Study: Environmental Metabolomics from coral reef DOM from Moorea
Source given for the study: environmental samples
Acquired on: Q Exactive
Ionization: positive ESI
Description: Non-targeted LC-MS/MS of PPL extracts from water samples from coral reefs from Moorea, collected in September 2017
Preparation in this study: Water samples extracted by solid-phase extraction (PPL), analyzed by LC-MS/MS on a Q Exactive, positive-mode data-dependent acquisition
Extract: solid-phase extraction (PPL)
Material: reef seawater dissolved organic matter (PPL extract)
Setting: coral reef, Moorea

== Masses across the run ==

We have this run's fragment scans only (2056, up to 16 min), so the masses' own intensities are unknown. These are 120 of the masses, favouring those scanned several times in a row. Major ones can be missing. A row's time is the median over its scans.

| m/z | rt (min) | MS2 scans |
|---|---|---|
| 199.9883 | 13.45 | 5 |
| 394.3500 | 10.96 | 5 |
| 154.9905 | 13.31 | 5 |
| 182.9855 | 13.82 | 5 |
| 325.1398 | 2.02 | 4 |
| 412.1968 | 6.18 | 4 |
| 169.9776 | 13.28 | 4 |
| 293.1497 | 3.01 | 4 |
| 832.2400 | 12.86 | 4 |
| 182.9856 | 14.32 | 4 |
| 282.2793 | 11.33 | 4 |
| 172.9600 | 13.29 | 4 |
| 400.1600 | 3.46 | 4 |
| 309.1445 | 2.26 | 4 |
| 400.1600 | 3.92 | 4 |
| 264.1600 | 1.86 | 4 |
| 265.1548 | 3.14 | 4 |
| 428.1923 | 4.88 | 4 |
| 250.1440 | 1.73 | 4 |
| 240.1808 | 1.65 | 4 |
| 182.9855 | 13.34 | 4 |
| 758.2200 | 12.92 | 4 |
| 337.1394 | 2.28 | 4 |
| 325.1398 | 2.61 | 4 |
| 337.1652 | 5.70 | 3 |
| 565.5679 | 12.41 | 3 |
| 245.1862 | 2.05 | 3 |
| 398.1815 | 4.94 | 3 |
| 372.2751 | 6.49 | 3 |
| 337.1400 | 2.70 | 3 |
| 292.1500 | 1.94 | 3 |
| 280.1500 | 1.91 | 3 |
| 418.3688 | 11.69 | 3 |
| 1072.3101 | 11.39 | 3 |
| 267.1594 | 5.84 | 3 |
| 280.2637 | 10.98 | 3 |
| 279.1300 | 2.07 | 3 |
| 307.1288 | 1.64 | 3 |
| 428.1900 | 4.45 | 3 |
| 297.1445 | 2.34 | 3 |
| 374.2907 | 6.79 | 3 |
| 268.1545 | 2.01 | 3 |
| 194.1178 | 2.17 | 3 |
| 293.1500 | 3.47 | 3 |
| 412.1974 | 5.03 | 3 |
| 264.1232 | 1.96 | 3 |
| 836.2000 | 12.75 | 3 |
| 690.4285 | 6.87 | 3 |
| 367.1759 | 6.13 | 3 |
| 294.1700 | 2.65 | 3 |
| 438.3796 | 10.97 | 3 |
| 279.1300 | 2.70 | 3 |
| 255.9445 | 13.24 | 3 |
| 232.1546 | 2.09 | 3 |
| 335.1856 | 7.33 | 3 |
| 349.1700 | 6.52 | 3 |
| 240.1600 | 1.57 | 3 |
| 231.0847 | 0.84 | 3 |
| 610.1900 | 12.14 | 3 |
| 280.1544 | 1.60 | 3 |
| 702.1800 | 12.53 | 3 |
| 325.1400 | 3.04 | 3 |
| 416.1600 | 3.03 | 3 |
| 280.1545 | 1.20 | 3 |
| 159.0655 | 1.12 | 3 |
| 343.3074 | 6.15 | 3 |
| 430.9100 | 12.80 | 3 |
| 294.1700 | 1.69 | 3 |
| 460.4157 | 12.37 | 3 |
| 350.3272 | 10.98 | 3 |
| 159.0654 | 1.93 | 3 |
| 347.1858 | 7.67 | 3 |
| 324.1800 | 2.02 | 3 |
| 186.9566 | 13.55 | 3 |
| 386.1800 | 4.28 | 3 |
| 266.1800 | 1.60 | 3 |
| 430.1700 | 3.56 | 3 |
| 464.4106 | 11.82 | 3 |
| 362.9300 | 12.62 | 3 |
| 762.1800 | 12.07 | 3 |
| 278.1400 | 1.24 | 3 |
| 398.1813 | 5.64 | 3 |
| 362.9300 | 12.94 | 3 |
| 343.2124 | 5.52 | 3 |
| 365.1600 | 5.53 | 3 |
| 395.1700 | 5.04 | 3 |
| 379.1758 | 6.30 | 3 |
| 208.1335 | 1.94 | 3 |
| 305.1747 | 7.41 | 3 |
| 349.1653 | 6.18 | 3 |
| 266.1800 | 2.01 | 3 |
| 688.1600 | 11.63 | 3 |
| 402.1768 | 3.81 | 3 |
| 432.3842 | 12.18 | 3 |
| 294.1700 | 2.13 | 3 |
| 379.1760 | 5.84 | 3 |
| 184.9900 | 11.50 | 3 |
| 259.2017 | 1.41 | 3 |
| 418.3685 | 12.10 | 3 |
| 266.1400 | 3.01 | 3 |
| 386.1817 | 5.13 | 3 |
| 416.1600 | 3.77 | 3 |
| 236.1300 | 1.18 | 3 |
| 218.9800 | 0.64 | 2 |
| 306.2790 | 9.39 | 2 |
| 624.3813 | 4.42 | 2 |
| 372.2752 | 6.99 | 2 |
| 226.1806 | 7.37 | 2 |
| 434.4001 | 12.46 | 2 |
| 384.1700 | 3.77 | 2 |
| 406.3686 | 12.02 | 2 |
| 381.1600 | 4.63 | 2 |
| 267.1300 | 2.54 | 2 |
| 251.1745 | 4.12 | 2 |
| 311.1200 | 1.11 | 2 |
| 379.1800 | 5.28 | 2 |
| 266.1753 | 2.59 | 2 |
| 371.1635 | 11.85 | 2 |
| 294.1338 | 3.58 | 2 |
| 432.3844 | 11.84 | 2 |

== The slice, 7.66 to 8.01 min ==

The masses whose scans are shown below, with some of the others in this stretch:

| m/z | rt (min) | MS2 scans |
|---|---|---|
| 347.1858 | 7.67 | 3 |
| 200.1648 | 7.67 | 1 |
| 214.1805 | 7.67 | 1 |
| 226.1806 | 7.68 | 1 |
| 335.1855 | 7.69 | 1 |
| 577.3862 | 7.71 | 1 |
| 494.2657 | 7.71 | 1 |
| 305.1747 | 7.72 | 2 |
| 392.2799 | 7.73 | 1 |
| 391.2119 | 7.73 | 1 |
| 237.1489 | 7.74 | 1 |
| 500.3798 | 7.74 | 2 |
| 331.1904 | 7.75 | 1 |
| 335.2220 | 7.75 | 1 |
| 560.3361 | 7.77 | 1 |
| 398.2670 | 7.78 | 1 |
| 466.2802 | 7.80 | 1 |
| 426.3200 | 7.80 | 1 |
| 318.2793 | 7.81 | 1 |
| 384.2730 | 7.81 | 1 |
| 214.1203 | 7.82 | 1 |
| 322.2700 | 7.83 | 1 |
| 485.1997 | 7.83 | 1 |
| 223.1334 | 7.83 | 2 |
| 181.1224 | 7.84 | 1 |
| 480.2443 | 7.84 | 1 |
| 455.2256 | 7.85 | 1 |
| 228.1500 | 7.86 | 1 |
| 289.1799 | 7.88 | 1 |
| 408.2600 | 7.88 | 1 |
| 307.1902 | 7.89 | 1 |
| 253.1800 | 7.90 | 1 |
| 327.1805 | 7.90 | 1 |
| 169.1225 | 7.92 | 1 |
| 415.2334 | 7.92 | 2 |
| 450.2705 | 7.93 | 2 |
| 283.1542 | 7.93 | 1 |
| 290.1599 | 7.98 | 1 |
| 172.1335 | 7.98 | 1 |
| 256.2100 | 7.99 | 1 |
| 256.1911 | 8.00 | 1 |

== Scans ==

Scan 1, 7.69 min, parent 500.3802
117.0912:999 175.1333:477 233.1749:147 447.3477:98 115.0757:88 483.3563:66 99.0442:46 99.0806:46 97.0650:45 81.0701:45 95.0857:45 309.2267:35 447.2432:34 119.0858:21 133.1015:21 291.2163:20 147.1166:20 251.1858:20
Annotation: [M+NH4]+ of C24H50O9, probably PPG (8), CC(O)COC(C)COC(C)COC(C)COC(C)COC(C)COC(C)COC(C)CO. Estimated probability 0.75. Likely class: Organooxygen compounds.
Chance of each structure for C24H50O9 [M+NH4]+:
  75% PPG (8), CC(O)COC(C)COC(C)COC(C)COC(C)COC(C)COC(C)COC(C)CO
  5% OCCCOCCCOCCCOCCCOCCCOCCCOCCCOCCCO
  4% CC(O)COC(C)COC(C)COC(C)COCC(C)OCC(C)OCC(C)OCC(C)O
  16% something else
Annotated peaks:
  233.1749 C12H25O4+
  175.1333 C9H19O3+
  117.0912 C6H13O2+
  115.0757 C6H11O2+
  99.0806 C6H11O+
  99.0442 C5H7O2+
  97.0650 C6H9O+
  95.0857 C7H11+
  81.0701 C6H9+

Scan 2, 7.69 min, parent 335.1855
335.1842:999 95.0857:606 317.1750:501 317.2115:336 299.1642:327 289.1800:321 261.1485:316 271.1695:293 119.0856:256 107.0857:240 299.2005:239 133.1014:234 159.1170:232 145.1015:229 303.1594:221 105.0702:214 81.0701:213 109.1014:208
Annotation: Composition C19H27O5+; not identified further. Estimated probability 1.00.
Annotated peaks:
  335.1842 C19H27O5+ (precursor)
  317.1750 C19H25O4+ (H2O lost)
  303.1594 C18H23O4+ (CH4O lost)
  299.1642 C19H23O3+ (2 H2O lost)
  289.1800 C18H25O3+ (CH2O2 lost)
  271.1695 C18H23O2+ (CH2O2 + H2O lost)
  261.1485 C16H21O3+ (C3H6O2 lost)
  159.1170 C12H15+
  145.1015 C11H13+
  133.1014 C10H13+
  119.0856 C9H11+
  109.1014 C8H13+
  107.0857 C8H11+
  105.0702 C8H9+
  95.0857 C7H11+
  81.0701 C6H9+

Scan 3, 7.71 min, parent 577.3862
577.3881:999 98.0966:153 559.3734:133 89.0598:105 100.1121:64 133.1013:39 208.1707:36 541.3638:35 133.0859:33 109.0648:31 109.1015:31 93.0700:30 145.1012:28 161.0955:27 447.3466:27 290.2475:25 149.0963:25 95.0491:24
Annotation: Tentative formulas, best first: C32H53N2O7+, score 0.85. If right, neutral C32H52N2O7, [M+H]+. Assuming C32H53N2O7+: assigned ions: 559.3734 C32H51N2O6+, 541.3638 C32H49N2O5+, 447.3466 C28H47O4+, 290.2475 C19H32NO+, 208.1707 C13H22NO+, 161.0955 C11H13O+, 149.0963 C10H13O+, 145.1012 C11H13+, 133.1013 C10H13+, 109.1015 C8H13+, 109.0648 C7H9O+, 100.1121 C6H14N+, 98.0966 C6H12N+, 95.0491 C6H7O+, 93.0700 C7H9+. Mass differences fit 2 H2O to 541.3638.

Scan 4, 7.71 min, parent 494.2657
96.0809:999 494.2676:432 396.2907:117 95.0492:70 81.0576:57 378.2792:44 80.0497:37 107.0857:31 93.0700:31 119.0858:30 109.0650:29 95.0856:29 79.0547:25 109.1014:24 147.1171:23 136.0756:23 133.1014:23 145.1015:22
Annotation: Tentative formulas, best first: C28H36N3O5+, score 0.79. If right, neutral C28H35N3O5, [M+H]+. Assuming C28H36N3O5+: peaks explained: 378.2792 C26H36NO+, 96.0809 C6H10N+, 95.0492 C6H7O+.

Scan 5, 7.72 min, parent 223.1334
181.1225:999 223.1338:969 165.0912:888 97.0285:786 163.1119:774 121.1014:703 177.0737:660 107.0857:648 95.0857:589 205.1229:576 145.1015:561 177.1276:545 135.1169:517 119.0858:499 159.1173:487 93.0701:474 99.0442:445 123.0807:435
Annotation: Composition C13H19O3+; not identified further. Estimated probability 1.00.
Annotated peaks:
  223.1338 C13H19O3+ (precursor)
  205.1229 C13H17O2+ (H2O lost)
  181.1225 C11H17O2+ (C2H2O lost)
  177.1276 C12H17O+ (CH2O2 lost)
  165.0912 C10H13O2+ (C3H6O lost)
  163.1119 C11H15O+ (C2H4O2 lost)
  159.1173 C12H15+ (CH2O2 + H2O lost)
  145.1015 C11H13+ (C2H6O3 lost)
  135.1169 C10H15+ (C3H4O3 lost)
  123.0807 C8H11O+
  121.1014 C9H13+
  119.0858 C9H11+
  107.0857 C8H11+
  99.0442 C5H7O2+
  97.0285 C5H5O2+
  95.0857 C7H11+
  93.0701 C7H9+

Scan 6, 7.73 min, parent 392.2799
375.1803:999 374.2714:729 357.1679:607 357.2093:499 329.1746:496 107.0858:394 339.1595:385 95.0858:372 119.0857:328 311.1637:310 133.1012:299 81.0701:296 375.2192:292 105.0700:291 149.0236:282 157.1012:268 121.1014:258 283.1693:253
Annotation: Ion C23H38NO4+, likely [M+NH4]+ of C23H34O4; structure open.

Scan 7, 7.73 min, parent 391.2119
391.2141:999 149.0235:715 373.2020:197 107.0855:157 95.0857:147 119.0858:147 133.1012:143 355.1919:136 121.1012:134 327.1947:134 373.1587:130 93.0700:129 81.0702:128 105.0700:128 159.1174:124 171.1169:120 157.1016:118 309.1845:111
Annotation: Composition C22H31O6+; not identified further. Estimated probability 1.00.
Annotated peaks:
  391.2141 C22H31O6+ (precursor)
  373.2020 C22H29O5+ (H2O lost)
  355.1919 C22H27O4+ (2 H2O lost)
  309.1845 C21H25O2+
  171.1169 C13H15+
  159.1174 C12H15+
  157.1016 C12H13+
  149.0235 C8H5O3+
  133.1012 C10H13+
  121.1012 C9H13+
  119.0858 C9H11+
  107.0855 C8H11+
  105.0700 C8H9+
  95.0857 C7H11+
  93.0700 C7H9+
  81.0702 C6H9+

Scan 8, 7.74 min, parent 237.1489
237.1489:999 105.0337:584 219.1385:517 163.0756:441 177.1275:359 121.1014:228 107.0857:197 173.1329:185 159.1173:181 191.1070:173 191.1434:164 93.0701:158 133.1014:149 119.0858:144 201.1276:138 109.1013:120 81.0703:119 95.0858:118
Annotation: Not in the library, but it fragments like 6-Oxocativic acid (CC1=CC(=O)C2C(C)(C)CCCC2(C)C1CCC(C)CC(=O)O) offset by -84.0939 = -C6H12. Formula C14H20O3, [M+H]+. The link is tentative.
Annotated peaks:
  237.1489 C14H21O3+ (precursor)
  219.1385 C14H19O2+ (H2O lost)
  201.1276 C14H17O+ (2 H2O lost)
  191.1434 C13H19O+ (CH2O2 lost)
  177.1275 C12H17O+ (C2H4O2 lost)
  173.1329 C13H17+ (CH2O2 + H2O lost)
  163.0756 C10H11O2+ (C4H10O lost)
  159.1173 C12H15+ (C2H6O3 lost)
  133.1014 C10H13+
  121.1014 C9H13+
  119.0858 C9H11+
  109.1013 C8H13+
  107.0857 C8H11+
  95.0858 C7H11+
  93.0701 C7H9+
  81.0703 C6H9+

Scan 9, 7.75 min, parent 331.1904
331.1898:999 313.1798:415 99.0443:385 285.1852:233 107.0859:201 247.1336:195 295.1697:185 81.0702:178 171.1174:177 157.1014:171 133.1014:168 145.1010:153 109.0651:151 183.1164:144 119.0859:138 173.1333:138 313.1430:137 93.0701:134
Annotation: Composition C20H27O4+; not identified further. Estimated probability 0.98.
Annotated peaks:
  331.1898 C20H27O4+ (precursor)
  313.1798 C20H25O3+ (H2O lost)
  295.1697 C20H23O2+ (2 H2O lost)
  285.1852 C19H25O2+ (CH2O2 lost)
  247.1336 C15H19O3+ (C5H8O lost)
  183.1164 C14H15+
  173.1333 C13H17+
  171.1174 C13H15+
  157.1014 C12H13+
  145.1010 C11H13+
  133.1014 C10H13+
  119.0859 C9H11+
  109.0651 C7H9O+
  107.0859 C8H11+
  99.0443 C5H7O2+
  93.0701 C7H9+
  81.0702 C6H9+

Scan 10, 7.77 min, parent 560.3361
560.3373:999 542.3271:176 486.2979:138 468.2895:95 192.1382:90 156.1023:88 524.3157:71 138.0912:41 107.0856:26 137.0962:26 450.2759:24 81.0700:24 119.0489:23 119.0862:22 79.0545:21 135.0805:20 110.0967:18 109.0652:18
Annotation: Mass differences fit 2 H2O to 524.3157. By mass alone: 156.1023 C8H14NO2+, 138.0912 C8H12NO+, 137.0962 C9H13O+, 135.0805 C9H11O+, 119.0489 C8H7O+, 110.0967 C7H12N+, 109.0652 C7H9O+, 107.0856 C8H11+, 81.0700 C6H9+, 79.0545 C6H7+.

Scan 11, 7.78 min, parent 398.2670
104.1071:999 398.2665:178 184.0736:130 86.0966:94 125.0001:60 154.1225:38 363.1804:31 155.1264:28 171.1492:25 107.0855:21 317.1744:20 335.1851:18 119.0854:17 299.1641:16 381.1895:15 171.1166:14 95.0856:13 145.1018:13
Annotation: A weak lead: LPC O-10:0, C18H40NO6P, [M+H]+. Estimated probability 0.56.
Annotated peaks:
  398.2665 C18H41NO6P+ (precursor)
  184.0736 C5H15NO4P+
  125.0001 C2H6O4P+
  104.1071 C5H14NO+
  86.0966 C5H12N+

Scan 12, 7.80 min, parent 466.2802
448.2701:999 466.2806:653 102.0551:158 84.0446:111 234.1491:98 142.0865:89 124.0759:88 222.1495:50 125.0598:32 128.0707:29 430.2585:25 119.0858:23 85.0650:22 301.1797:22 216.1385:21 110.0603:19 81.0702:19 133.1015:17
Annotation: Composition C25H40NO7+; not identified further. Estimated probability 1.00.
Annotated peaks:
  466.2806 C25H40NO7+ (precursor)
  448.2701 C25H38NO6+ (H2O lost)
  234.1491 C14H20NO2+
  222.1495 C13H20NO2+
  142.0865 C7H12NO2+
  124.0759 C7H10NO+
  102.0551 C4H8NO2+
  84.0446 C4H6NO+

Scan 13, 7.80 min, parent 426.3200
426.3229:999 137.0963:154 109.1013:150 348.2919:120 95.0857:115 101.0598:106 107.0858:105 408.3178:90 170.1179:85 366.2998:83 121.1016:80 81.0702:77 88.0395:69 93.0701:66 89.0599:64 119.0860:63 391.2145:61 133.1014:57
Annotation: Composition C24H44NO5+; not identified further. Estimated probability 1.00.
Annotated peaks:
  426.3229 C24H44NO5+ (precursor)
  366.2998 C22H40NO3+ (C2H4O2 lost)
  170.1179 C9H16NO2+
  137.0963 C9H13O+
  133.1014 C10H13+
  121.1016 C9H13+
  119.0860 C9H11+
  109.1013 C8H13+
  107.0858 C8H11+
  101.0598 C5H9O2+
  95.0857 C7H11+
  93.0701 C7H9+
  88.0395 C3H6NO2+
  81.0702 C6H9+

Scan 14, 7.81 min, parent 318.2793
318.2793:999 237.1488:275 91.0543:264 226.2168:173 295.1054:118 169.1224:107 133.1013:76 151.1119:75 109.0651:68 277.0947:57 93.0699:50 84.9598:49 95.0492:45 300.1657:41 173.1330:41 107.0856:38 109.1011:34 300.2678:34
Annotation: Best ion formula, uncertain: C21H36NO+. Estimated probability 0.63.
Annotated peaks:
  318.2793 C21H36NO+ (precursor)
  226.2168 C14H28NO+ (C7H8 lost)
  173.1330 C13H17+
  151.1119 C10H15O+
  133.1013 C10H13+
  109.1011 C8H13+
  109.0651 C7H9O+
  107.0856 C8H11+
  95.0492 C6H7O+
  93.0699 C7H9+
  91.0543 C7H7+

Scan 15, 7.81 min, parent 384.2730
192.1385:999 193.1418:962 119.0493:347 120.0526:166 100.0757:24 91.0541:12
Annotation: Best ion formula, uncertain: C24H35N2O2+. What was isolated is the M+1 isotope of that ion. Estimated probability 0.76.

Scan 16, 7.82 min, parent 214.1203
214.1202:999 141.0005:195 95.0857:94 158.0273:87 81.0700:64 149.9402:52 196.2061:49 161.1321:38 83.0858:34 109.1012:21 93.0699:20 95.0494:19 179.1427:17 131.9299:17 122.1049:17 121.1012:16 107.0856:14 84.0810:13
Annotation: Best ion formula, uncertain: C12H17NNaO+. Another ion of the same compound would help confirm this.

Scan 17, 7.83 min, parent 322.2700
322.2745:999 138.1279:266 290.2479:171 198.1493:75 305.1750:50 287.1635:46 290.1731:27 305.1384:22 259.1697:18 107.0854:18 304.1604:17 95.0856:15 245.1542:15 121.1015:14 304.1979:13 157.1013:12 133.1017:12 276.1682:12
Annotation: By mass alone: 121.1015 C9H13+, 107.0854 C8H11+, 95.0856 C7H11+.

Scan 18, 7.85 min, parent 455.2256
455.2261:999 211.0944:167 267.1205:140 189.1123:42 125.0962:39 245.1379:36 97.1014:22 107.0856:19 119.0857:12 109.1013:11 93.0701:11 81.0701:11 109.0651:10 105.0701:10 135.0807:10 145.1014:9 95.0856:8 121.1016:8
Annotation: Best ion formula, uncertain: C21H36NaO9+.
Annotated peaks:
  455.2261 C21H36NaO9+ (precursor)
  267.1205 C12H20NaO5+
  245.1379 C12H21O5+
  211.0944 C9H16NaO4+
  189.1123 C9H17O4+
  145.1014 C11H13+
  135.0807 C9H11O+
  125.0962 C8H13O+
  121.1016 C9H13+
  119.0857 C9H11+
  109.1013 C8H13+
  109.0651 C7H9O+
  107.0856 C8H11+
  105.0701 C8H9+
  97.1014 C7H13+
  95.0856 C7H11+
  93.0701 C7H9+
  81.0701 C6H9+

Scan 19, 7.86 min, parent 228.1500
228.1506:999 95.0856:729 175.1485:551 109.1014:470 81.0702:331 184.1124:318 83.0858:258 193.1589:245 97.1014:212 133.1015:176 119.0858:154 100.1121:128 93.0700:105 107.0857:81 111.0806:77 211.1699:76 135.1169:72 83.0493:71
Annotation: Best ion formula, uncertain: C14H18N3+. Estimated probability 0.76.
Annotated peaks:
  228.1506 C14H18N3+ (precursor)
  184.1124 C13H14N+ (CH4N2 lost)
  135.1169 C10H15+ (C4H3N3 lost)
  133.1015 C10H13+ (C4H5N3 lost)
  119.0858 C9H11+
  109.1014 C8H13+
  107.0857 C8H11+
  100.1121 C6H14N+
  97.1014 C7H13+
  95.0856 C7H11+
  93.0700 C7H9+
  83.0858 C6H11+
  81.0702 C6H9+

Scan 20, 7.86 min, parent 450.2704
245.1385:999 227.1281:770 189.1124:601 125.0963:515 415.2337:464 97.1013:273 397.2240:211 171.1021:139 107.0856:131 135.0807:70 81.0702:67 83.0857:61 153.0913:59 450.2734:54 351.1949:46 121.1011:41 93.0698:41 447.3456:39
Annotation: Best ion formula, uncertain: C21H40NO9+.
Annotated peaks:
  450.2734 C21H40NO9+ (precursor)
  415.2337 C21H35O8+ (H2O + NH3 lost)
  245.1385 C12H21O5+
  227.1281 C12H19O4+
  189.1124 C9H17O4+
  171.1021 C9H15O3+
  153.0913 C9H13O2+
  135.0807 C9H11O+
  125.0963 C8H13O+
  121.1011 C9H13+
  107.0856 C8H11+
  97.1013 C7H13+
  93.0698 C7H9+
  83.0857 C6H11+
  81.0702 C6H9+

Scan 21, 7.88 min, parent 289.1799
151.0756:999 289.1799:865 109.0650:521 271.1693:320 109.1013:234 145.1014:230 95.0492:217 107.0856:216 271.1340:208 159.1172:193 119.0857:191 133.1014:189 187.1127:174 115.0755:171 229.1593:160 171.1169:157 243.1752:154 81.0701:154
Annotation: Composition C18H25O3+; not identified further. Estimated probability 1.00.
Annotated peaks:
  289.1799 C18H25O3+ (precursor)
  271.1693 C18H23O2+ (H2O lost)
  243.1752 C17H23O+ (CH2O2 lost)
  229.1593 C16H21O+ (C2H4O2 lost)
  187.1127 C13H15O+
  171.1169 C13H15+
  159.1172 C12H15+
  151.0756 C9H11O2+
  145.1014 C11H13+
  133.1014 C10H13+
  119.0857 C9H11+
  115.0755 C6H11O2+
  109.1013 C8H13+
  109.0650 C7H9O+
  107.0856 C8H11+
  95.0492 C6H7O+
  81.0701 C6H9+

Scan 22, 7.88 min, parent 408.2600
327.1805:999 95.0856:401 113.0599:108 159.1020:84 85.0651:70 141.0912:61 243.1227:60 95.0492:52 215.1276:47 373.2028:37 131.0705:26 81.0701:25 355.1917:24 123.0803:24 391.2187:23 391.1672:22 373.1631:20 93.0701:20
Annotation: Tentative formulas, best first: C19H38NO8+, score 0.75. If right, neutral C19H34O8, [M+NH4]+. Assuming C19H38NO8+: fragments: 327.1805 C17H27O6+, 215.1276 C11H19O4+, 159.1020 C8H15O3+, 141.0912 C8H13O2+, 113.0599 C6H9O2+, 95.0856 C7H11+, 95.0492 C6H7O+, 85.0651 C5H9O+.

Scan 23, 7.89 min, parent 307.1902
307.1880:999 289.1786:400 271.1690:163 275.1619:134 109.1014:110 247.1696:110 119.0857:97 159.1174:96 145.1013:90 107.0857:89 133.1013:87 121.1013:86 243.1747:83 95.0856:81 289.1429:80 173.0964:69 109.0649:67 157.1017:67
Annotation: Mass differences fit H2O to 289.1786, 2 H2O to 271.1690, C2H4O2 to 247.1696, CH2O2 + H2O to 243.1747. By mass alone: 159.1174 C12H15+, 157.1017 C12H13+, 145.1013 C11H13+, 133.1013 C10H13+, 121.1013 C9H13+, 119.0857 C9H11+, 109.1014 C8H13+, 109.0649 C7H9O+, 107.0857 C8H11+, 95.0856 C7H11+.

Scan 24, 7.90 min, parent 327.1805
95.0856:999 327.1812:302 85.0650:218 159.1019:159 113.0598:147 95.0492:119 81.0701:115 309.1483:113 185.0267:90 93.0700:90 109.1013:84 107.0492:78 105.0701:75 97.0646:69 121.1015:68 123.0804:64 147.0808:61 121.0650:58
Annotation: Composition C17H27O6+; not identified further. Estimated probability 0.94.
Annotated peaks:
  327.1812 C17H27O6+ (precursor)
  159.1019 C8H15O3+
  147.0808 C10H11O+
  123.0804 C8H11O+
  121.1015 C9H13+
  121.0650 C8H9O+
  113.0598 C6H9O2+
  109.1013 C8H13+
  107.0492 C7H7O+
  105.0701 C8H9+
  97.0646 C6H9O+
  95.0856 C7H11+
  95.0492 C6H7O+
  93.0700 C7H9+
  85.0650 C5H9O+
  81.0701 C6H9+

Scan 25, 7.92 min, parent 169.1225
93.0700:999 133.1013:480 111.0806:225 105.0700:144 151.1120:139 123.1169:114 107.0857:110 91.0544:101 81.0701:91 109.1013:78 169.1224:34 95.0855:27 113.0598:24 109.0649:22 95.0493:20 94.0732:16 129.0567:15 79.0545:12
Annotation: Ion C10H17O2+, likely [M+H]+ of C10H16O2; structure open. Estimated probability 0.85.
Annotated peaks:
  169.1224 C10H17O2+ (precursor)
  151.1120 C10H15O+ (H2O lost)
  133.1013 C10H13+ (2 H2O lost)
  123.1169 C9H15+ (CH2O2 lost)
  111.0806 C7H11O+ (C3H6O lost)
  109.1013 C8H13+ (C2H4O2 lost)
  107.0857 C8H11+ (C2H6O2 lost)
  105.0700 C8H9+
  93.0700 C7H9+ (C3H8O2 lost)
  91.0544 C7H7+
  81.0701 C6H9+ (C4H8O2 lost)

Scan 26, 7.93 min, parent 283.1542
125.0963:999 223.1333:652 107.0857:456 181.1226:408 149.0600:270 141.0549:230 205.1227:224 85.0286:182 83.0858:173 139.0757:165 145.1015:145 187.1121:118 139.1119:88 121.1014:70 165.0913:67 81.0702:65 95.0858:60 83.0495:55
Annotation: Ion C15H23O5+, likely [M+H]+ of C15H22O5; structure open. Estimated probability 0.89.
Annotated peaks:
  223.1333 C13H19O3+ (C2H4O2 lost)
  205.1227 C13H17O2+ (C2H6O3 lost)
  187.1121 C13H15O+
  181.1226 C11H17O2+
  165.0913 C10H13O2+
  149.0600 C9H9O2+
  145.1015 C11H13+
  141.0549 C7H9O3+
  139.1119 C9H15O+
  139.0757 C8H11O2+
  125.0963 C8H13O+
  121.1014 C9H13+
  107.0857 C8H11+
  95.0858 C7H11+
  85.0286 C4H5O2+
  83.0858 C6H11+
  83.0495 C5H7O+
  81.0702 C6H9+

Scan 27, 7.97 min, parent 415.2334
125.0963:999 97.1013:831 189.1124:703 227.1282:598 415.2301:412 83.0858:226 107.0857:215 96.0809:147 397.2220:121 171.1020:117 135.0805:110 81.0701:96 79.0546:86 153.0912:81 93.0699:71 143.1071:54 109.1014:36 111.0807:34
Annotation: Composition C21H35O8+; not identified further. Estimated probability 0.94.
Annotated peaks:
  415.2301 C21H35O8+ (precursor)
  397.2220 C21H33O7+ (H2O lost)
  227.1282 C12H19O4+
  189.1124 C9H17O4+
  171.1020 C9H15O3+
  153.0912 C9H13O2+
  143.1071 C8H15O2+
  135.0805 C9H11O+
  125.0963 C8H13O+
  107.0857 C8H11+
  97.1013 C7H13+
  93.0699 C7H9+
  83.0858 C6H11+
  81.0701 C6H9+
  79.0546 C6H7+

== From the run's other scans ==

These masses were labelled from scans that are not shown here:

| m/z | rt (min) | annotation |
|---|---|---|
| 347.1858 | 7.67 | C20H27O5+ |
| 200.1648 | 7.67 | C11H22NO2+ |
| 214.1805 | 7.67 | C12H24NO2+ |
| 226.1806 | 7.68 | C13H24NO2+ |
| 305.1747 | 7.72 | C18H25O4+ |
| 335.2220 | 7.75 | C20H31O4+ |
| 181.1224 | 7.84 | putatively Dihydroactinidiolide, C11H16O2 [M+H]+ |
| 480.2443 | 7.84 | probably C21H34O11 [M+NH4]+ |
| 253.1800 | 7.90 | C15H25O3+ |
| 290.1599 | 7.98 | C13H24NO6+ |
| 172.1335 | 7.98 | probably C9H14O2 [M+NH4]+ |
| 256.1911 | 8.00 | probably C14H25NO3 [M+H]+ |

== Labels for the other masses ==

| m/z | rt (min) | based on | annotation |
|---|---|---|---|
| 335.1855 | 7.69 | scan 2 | C19H27O5+ |
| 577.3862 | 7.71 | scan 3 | unknown |
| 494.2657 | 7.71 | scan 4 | unknown |
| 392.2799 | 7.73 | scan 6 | probably C23H34O4 [M+NH4]+ |
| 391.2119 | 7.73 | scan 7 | C22H31O6+ |
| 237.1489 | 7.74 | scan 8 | probably C14H20O3 [M+H]+ |
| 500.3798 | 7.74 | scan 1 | likely PPG (8), C24H50O9 [M+NH4]+, usually a lab contaminant |
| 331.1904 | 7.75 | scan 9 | C20H27O4+ |
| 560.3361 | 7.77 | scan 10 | unknown |
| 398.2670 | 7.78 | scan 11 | tentatively LPC O-10:0, C18H40NO6P [M+H]+, often an added standard |
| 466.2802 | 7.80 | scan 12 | C25H40NO7+ |
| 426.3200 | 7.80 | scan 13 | C24H44NO5+ |
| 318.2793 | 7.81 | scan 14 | tentatively C21H36NO+ |
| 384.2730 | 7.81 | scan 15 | perhaps an isotope peak of C24H35N2O2+ |
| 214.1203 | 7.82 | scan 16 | tentatively C12H17NNaO+ |
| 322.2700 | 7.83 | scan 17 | unknown |
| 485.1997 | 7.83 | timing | probably [M+Na]+ of the molecule that gives 480.2443 (C21H34O11) |
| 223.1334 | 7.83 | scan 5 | C13H19O3+ |
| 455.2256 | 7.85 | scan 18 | tentatively C21H36NaO9+ |
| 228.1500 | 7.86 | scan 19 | tentatively C14H18N3+ |
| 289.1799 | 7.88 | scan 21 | C18H25O3+ |
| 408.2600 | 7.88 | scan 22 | unknown |
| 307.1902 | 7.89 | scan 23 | unknown |
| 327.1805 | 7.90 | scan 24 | C17H27O6+ |
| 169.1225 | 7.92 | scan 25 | probably C10H16O2 [M+H]+ |
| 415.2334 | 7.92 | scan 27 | C21H35O8+ |
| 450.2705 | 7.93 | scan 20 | tentatively C21H40NO9+ |
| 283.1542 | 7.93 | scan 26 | probably C15H22O5 [M+H]+ |
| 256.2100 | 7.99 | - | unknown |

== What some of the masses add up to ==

- At 7.84 min, 2 masses probably come from one molecule, C21H34O11: 480.2443 [M+NH4]+ and 485.1997 [M+Na]+.